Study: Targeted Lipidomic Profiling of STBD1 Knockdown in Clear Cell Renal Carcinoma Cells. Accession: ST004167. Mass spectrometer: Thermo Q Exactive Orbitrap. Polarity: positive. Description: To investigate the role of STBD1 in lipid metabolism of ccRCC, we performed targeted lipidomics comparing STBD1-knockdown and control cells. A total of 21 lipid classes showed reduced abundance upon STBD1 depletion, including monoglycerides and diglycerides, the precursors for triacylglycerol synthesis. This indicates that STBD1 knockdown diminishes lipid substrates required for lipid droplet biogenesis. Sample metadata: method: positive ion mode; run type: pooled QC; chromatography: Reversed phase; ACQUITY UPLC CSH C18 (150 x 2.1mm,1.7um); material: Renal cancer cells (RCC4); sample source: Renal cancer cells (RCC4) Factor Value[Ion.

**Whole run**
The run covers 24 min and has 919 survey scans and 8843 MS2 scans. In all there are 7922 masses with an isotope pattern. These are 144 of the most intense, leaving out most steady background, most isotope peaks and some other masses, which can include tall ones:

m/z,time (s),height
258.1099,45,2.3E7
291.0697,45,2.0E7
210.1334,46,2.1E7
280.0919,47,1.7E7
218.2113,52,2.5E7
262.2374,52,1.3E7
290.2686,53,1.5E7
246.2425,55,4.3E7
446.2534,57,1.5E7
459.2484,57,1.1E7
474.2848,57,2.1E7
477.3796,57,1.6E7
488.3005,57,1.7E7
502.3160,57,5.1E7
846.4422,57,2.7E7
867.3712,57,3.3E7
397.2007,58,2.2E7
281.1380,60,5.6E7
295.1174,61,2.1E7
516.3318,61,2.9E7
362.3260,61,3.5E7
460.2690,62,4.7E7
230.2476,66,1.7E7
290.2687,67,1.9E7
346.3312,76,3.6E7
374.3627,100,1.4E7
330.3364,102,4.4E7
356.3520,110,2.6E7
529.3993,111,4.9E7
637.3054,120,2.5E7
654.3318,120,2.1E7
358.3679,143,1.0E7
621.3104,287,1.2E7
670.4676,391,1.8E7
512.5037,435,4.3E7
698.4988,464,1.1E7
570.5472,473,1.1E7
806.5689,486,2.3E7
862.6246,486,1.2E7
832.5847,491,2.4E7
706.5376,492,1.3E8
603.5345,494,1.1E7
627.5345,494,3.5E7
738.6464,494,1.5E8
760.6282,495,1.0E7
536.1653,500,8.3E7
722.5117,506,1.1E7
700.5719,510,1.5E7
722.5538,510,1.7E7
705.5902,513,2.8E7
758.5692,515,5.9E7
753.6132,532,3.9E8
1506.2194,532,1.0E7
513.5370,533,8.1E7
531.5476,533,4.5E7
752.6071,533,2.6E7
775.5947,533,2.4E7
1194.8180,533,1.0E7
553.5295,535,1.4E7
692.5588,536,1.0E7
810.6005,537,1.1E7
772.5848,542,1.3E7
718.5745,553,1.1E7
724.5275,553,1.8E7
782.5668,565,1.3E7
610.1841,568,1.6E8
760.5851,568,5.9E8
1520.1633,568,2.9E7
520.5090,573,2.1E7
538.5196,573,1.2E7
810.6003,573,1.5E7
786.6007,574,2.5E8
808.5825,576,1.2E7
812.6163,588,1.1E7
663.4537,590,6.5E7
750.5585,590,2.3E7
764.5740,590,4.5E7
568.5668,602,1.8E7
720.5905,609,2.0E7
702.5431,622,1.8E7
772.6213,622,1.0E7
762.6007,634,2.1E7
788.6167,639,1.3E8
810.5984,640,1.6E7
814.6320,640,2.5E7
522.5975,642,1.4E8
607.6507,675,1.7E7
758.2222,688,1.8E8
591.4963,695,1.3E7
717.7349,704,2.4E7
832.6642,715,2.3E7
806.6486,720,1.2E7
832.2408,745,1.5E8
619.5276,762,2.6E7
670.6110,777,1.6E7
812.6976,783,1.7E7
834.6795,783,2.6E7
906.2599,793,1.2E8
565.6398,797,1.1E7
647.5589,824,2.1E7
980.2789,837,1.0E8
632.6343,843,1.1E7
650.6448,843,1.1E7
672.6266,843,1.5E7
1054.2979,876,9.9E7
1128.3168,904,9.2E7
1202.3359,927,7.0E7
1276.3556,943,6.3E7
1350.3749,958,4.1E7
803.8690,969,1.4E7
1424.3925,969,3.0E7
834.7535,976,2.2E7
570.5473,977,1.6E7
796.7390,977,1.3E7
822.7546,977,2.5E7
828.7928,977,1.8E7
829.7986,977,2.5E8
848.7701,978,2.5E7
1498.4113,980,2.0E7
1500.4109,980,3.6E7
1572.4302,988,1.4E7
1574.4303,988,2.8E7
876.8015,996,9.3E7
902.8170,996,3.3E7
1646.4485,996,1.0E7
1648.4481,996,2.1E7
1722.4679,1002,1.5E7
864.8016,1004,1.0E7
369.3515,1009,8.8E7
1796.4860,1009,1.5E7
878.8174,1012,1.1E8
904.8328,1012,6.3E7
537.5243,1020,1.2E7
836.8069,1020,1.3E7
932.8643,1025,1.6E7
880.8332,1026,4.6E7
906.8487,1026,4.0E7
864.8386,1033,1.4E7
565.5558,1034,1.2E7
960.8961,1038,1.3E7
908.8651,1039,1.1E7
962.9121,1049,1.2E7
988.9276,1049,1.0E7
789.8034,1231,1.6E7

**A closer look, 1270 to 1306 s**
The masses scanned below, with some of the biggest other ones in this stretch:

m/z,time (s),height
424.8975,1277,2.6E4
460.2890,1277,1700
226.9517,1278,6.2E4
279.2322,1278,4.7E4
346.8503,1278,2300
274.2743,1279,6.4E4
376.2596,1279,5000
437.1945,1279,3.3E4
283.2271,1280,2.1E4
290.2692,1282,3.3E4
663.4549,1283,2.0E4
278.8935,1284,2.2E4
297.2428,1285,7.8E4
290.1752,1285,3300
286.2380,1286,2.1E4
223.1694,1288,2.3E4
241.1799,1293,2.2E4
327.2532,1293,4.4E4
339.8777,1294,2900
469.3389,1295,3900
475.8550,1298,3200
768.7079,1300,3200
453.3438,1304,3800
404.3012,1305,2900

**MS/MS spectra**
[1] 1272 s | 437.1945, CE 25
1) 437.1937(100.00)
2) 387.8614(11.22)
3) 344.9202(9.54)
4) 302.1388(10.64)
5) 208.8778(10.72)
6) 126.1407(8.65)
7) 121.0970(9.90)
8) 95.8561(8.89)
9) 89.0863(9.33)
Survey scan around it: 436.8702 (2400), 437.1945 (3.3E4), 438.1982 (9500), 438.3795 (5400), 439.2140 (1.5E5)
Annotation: Tentative composition C24H30NaO6+. This ion alone may not settle the call.

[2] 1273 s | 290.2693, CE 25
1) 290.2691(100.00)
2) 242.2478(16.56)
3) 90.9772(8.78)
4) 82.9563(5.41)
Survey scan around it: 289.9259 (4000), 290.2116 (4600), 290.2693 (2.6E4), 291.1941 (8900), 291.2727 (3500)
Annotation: Tentative composition C16H36NO3+.

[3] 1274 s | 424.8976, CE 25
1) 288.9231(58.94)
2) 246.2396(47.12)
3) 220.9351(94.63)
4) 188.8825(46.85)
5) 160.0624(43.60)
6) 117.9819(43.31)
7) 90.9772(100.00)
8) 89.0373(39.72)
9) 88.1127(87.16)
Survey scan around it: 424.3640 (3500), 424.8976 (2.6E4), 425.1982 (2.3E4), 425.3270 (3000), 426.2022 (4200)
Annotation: Likely inorganic or metal-containing ion. A better scan would help confirm this. Confidence 0.78. The spectrum may be mixed.

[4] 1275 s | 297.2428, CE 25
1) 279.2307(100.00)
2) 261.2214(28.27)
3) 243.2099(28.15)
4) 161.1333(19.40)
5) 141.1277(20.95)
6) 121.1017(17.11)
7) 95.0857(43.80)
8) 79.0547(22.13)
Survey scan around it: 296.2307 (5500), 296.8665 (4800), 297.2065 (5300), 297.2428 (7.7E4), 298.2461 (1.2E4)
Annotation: Ion formula C18H33O3+; adduct and structure open.

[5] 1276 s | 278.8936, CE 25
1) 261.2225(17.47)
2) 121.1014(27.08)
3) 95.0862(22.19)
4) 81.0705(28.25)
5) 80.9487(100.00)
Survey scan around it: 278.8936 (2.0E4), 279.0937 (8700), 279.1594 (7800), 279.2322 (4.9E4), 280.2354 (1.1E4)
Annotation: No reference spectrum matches. No confident formula. The spectrum may be mixed.

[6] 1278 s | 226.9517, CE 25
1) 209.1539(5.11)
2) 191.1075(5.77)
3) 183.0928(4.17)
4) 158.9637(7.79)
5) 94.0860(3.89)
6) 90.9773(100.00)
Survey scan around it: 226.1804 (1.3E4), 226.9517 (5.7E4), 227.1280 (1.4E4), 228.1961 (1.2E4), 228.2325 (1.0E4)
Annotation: Likely salt cluster ion. Confidence 0.97.

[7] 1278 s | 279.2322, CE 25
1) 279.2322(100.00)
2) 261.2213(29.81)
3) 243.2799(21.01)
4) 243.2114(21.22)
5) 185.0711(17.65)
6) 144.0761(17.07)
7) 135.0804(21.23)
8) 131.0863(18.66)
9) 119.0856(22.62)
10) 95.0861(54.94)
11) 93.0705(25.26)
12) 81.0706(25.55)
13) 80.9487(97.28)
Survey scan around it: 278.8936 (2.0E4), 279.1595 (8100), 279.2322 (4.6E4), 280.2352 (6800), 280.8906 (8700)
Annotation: Tentative composition C18H31O2+. Confidence 0.75. The spectrum may be mixed.
Peak assignments:
  279.2322: precursor
  243.2114: C18H27+
  135.0804: C9H11O+
  131.0863: C10H11+
  119.0856: C9H11+
  95.0861: C7H11+
  93.0705: C7H9+
  81.0706: C6H9+
Structure candidates for C18H30O2 [M+H]+, most likely first:
  CC12CCC3C4CCC(O)CC4CCC3C1CCC2O (0.08)
  something else (0.92)

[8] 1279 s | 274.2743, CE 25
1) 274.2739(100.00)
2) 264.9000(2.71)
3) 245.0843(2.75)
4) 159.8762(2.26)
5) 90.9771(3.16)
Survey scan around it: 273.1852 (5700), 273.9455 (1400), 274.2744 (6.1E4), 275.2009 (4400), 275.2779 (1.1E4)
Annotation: Tentative composition C16H36NO2+.

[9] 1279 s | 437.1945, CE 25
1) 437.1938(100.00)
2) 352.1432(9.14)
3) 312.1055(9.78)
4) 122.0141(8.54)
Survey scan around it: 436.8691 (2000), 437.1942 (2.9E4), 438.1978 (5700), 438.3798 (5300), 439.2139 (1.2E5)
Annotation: Tentative composition C24H30NaO6+. This ion alone may not settle the call.

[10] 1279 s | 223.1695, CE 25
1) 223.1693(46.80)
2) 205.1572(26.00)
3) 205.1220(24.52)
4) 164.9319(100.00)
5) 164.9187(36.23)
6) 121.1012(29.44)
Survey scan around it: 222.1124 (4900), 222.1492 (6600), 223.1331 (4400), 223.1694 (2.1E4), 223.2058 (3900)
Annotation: Tentative composition C14H23O2+. A better scan would help confirm this.

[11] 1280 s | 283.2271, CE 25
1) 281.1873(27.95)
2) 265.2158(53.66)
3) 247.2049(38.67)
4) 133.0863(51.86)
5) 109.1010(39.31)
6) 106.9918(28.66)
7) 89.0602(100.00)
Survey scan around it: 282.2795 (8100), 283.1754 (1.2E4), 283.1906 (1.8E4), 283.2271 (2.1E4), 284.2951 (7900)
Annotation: Likely formula C17H30O3 ([M+H]+, ion C17H31O3+). A better scan would help confirm this. Confidence 0.79. The spectrum may be mixed.
Peak assignments:
  109.1010: C8H13+

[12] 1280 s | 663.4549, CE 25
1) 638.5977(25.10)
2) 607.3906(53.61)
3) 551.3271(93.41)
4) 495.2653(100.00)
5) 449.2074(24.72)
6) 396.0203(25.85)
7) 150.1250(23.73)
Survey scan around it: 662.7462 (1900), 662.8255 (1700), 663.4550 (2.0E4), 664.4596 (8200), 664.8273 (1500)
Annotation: Ion formula C42H64O4P+; adduct and structure open. A better scan would help confirm this.

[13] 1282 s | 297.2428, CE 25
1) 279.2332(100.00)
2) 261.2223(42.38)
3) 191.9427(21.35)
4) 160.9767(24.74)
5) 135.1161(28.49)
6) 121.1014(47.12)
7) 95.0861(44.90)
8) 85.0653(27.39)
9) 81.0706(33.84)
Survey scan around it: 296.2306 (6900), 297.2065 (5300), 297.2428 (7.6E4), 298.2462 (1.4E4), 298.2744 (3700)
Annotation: Ion formula C18H33O3+; adduct and structure open. Confidence 1.00.
Peak assignments:
  279.2332: C18H31O2+
  261.2223: C18H29O+
  121.1014: C9H13+
  95.0861: C7H11+
  85.0653: C5H9O+
  81.0706: C6H9+

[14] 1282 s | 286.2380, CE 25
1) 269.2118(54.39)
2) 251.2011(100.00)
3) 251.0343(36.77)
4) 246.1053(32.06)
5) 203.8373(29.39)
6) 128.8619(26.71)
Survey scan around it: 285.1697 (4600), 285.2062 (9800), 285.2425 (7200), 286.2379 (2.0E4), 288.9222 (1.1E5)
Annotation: Ion formula C16H32NO3+; adduct and structure open. Confidence 0.91.
Peak assignments:
  269.2118: C16H29O3+
  251.2011: C16H27O2+
Structure candidates for C16H28O3 [M+NH4]+, most likely first:
  3-oxo-2-pentyl-cyclopentanehexanoic acid, CCCCCC1C(=O)CCC1CCCCCC(=O)O (0.11)
  10-cyclohexyl-10-oxodecanoic acid, O=C(O)CCCCCCCCC(=O)C1CCCCC1 (0.03)
  something else (0.86)

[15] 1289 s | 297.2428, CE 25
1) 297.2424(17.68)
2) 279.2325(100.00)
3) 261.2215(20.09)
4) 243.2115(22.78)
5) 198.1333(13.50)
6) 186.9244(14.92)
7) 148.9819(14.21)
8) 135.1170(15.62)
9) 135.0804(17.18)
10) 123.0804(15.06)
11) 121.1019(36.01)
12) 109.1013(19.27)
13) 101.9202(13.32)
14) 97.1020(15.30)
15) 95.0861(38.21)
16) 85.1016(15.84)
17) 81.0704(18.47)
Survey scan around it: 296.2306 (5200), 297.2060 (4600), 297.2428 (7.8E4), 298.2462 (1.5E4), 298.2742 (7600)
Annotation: Ion formula C18H33O3+; adduct and structure open. Confidence 1.00.
Peak assignments:
  297.2424: precursor
  279.2325: C18H31O2+
  261.2215: C18H29O+
  243.2115: C18H27+
  135.1170: C10H15+
  135.0804: C9H11O+
  123.0804: C8H11O+
  121.1019: C9H13+
  109.1013: C8H13+
  97.1020: C7H13+
  95.0861: C7H11+
  85.1016: C6H13+
  81.0704: C6H9+

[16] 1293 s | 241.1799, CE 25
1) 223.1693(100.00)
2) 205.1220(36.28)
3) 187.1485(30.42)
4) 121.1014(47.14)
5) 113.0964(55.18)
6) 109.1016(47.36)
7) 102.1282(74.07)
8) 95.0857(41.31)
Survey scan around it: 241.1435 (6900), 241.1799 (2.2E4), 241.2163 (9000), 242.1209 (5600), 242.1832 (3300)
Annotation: Ion formula C14H25O3+; adduct and structure open. Confidence 0.99.
Peak assignments:
  223.1693: C14H23O2+
  187.1485: C14H19+
  121.1014: C9H13+
  113.0964: C7H13O+
  109.1016: C8H13+
  95.0857: C7H11+

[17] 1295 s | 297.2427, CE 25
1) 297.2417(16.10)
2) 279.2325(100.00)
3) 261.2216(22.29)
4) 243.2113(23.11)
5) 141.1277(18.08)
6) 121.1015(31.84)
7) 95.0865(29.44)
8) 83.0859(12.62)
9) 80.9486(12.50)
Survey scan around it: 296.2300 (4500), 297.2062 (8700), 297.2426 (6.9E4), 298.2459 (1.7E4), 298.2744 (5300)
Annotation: Ion formula C18H33O3+; adduct and structure open. Confidence 1.00.
Peak assignments:
  297.2417: precursor
  279.2325: C18H31O2+
  261.2216: C18H29O+
  243.2113: C18H27+
  141.1277: C9H17O+
  121.1015: C9H13+
  95.0865: C7H11+
  83.0859: C6H11+

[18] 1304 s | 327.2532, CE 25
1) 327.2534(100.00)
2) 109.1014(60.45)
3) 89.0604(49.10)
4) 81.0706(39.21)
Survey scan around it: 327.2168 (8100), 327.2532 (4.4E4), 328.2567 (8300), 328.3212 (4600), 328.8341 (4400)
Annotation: Ion formula C19H35O4+; adduct and structure open. Confidence 0.94.
Peak assignments:
  327.2534: precursor
  109.1014: C8H13+
  81.0706: C6H9+
Structure candidates for C19H34O4 [M+H]+, most likely first:
  Avocadyne Acetate, C#CCCCCCCCCCCCC(O)CC(O)COC(C)=O (0.12)
  1,2-dihydroxyheptadec-16-yn-4-yl acetate, C#CCCCCCCCCCCCC(CC(O)CO)OC(C)=O (0.07)
  Avocadyne 2-acetate, C#CCCCCCCCCCCCC(O)CC(CO)OC(C)=O (0.06)
  something else (0.75)

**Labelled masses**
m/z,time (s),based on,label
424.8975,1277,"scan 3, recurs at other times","probably an inorganic or metal-containing ion (perhaps background, or a peak's tail)"
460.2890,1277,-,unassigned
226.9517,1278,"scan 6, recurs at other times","probably a salt cluster ion (perhaps background, or a peak's tail)"
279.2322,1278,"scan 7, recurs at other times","tentatively C18H31O2+ (the spectrum may be mixed) (perhaps background, or a peak's tail)"
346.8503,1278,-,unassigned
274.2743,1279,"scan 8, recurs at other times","tentatively C16H36NO2+ (perhaps background, or a peak's tail)"
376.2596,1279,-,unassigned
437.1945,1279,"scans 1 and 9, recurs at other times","tentatively C24H30NaO6+ (perhaps background, or a peak's tail)"
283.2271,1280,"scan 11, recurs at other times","probably C17H30O3 [M+H]+ (the spectrum may be mixed) (perhaps background, or a peak's tail)"
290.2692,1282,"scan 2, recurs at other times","tentatively C16H36NO3+ (perhaps background, or a peak's tail)"
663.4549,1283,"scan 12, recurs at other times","probably C42H64O4P+ (perhaps background, or a peak's tail)"
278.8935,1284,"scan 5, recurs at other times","unassigned (perhaps background, or a peak's tail)"
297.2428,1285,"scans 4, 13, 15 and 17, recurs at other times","probably C18H33O3+ (perhaps background, or a peak's tail)"
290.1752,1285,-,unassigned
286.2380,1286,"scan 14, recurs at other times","C16H32NO3+ (perhaps background, or a peak's tail)"
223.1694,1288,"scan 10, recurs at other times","tentatively C14H23O2+ (perhaps background, or a peak's tail)"
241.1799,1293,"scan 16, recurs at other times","C14H25O3+ (perhaps background, or a peak's tail)"
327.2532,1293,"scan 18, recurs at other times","C19H35O4+ (perhaps background, or a peak's tail)"
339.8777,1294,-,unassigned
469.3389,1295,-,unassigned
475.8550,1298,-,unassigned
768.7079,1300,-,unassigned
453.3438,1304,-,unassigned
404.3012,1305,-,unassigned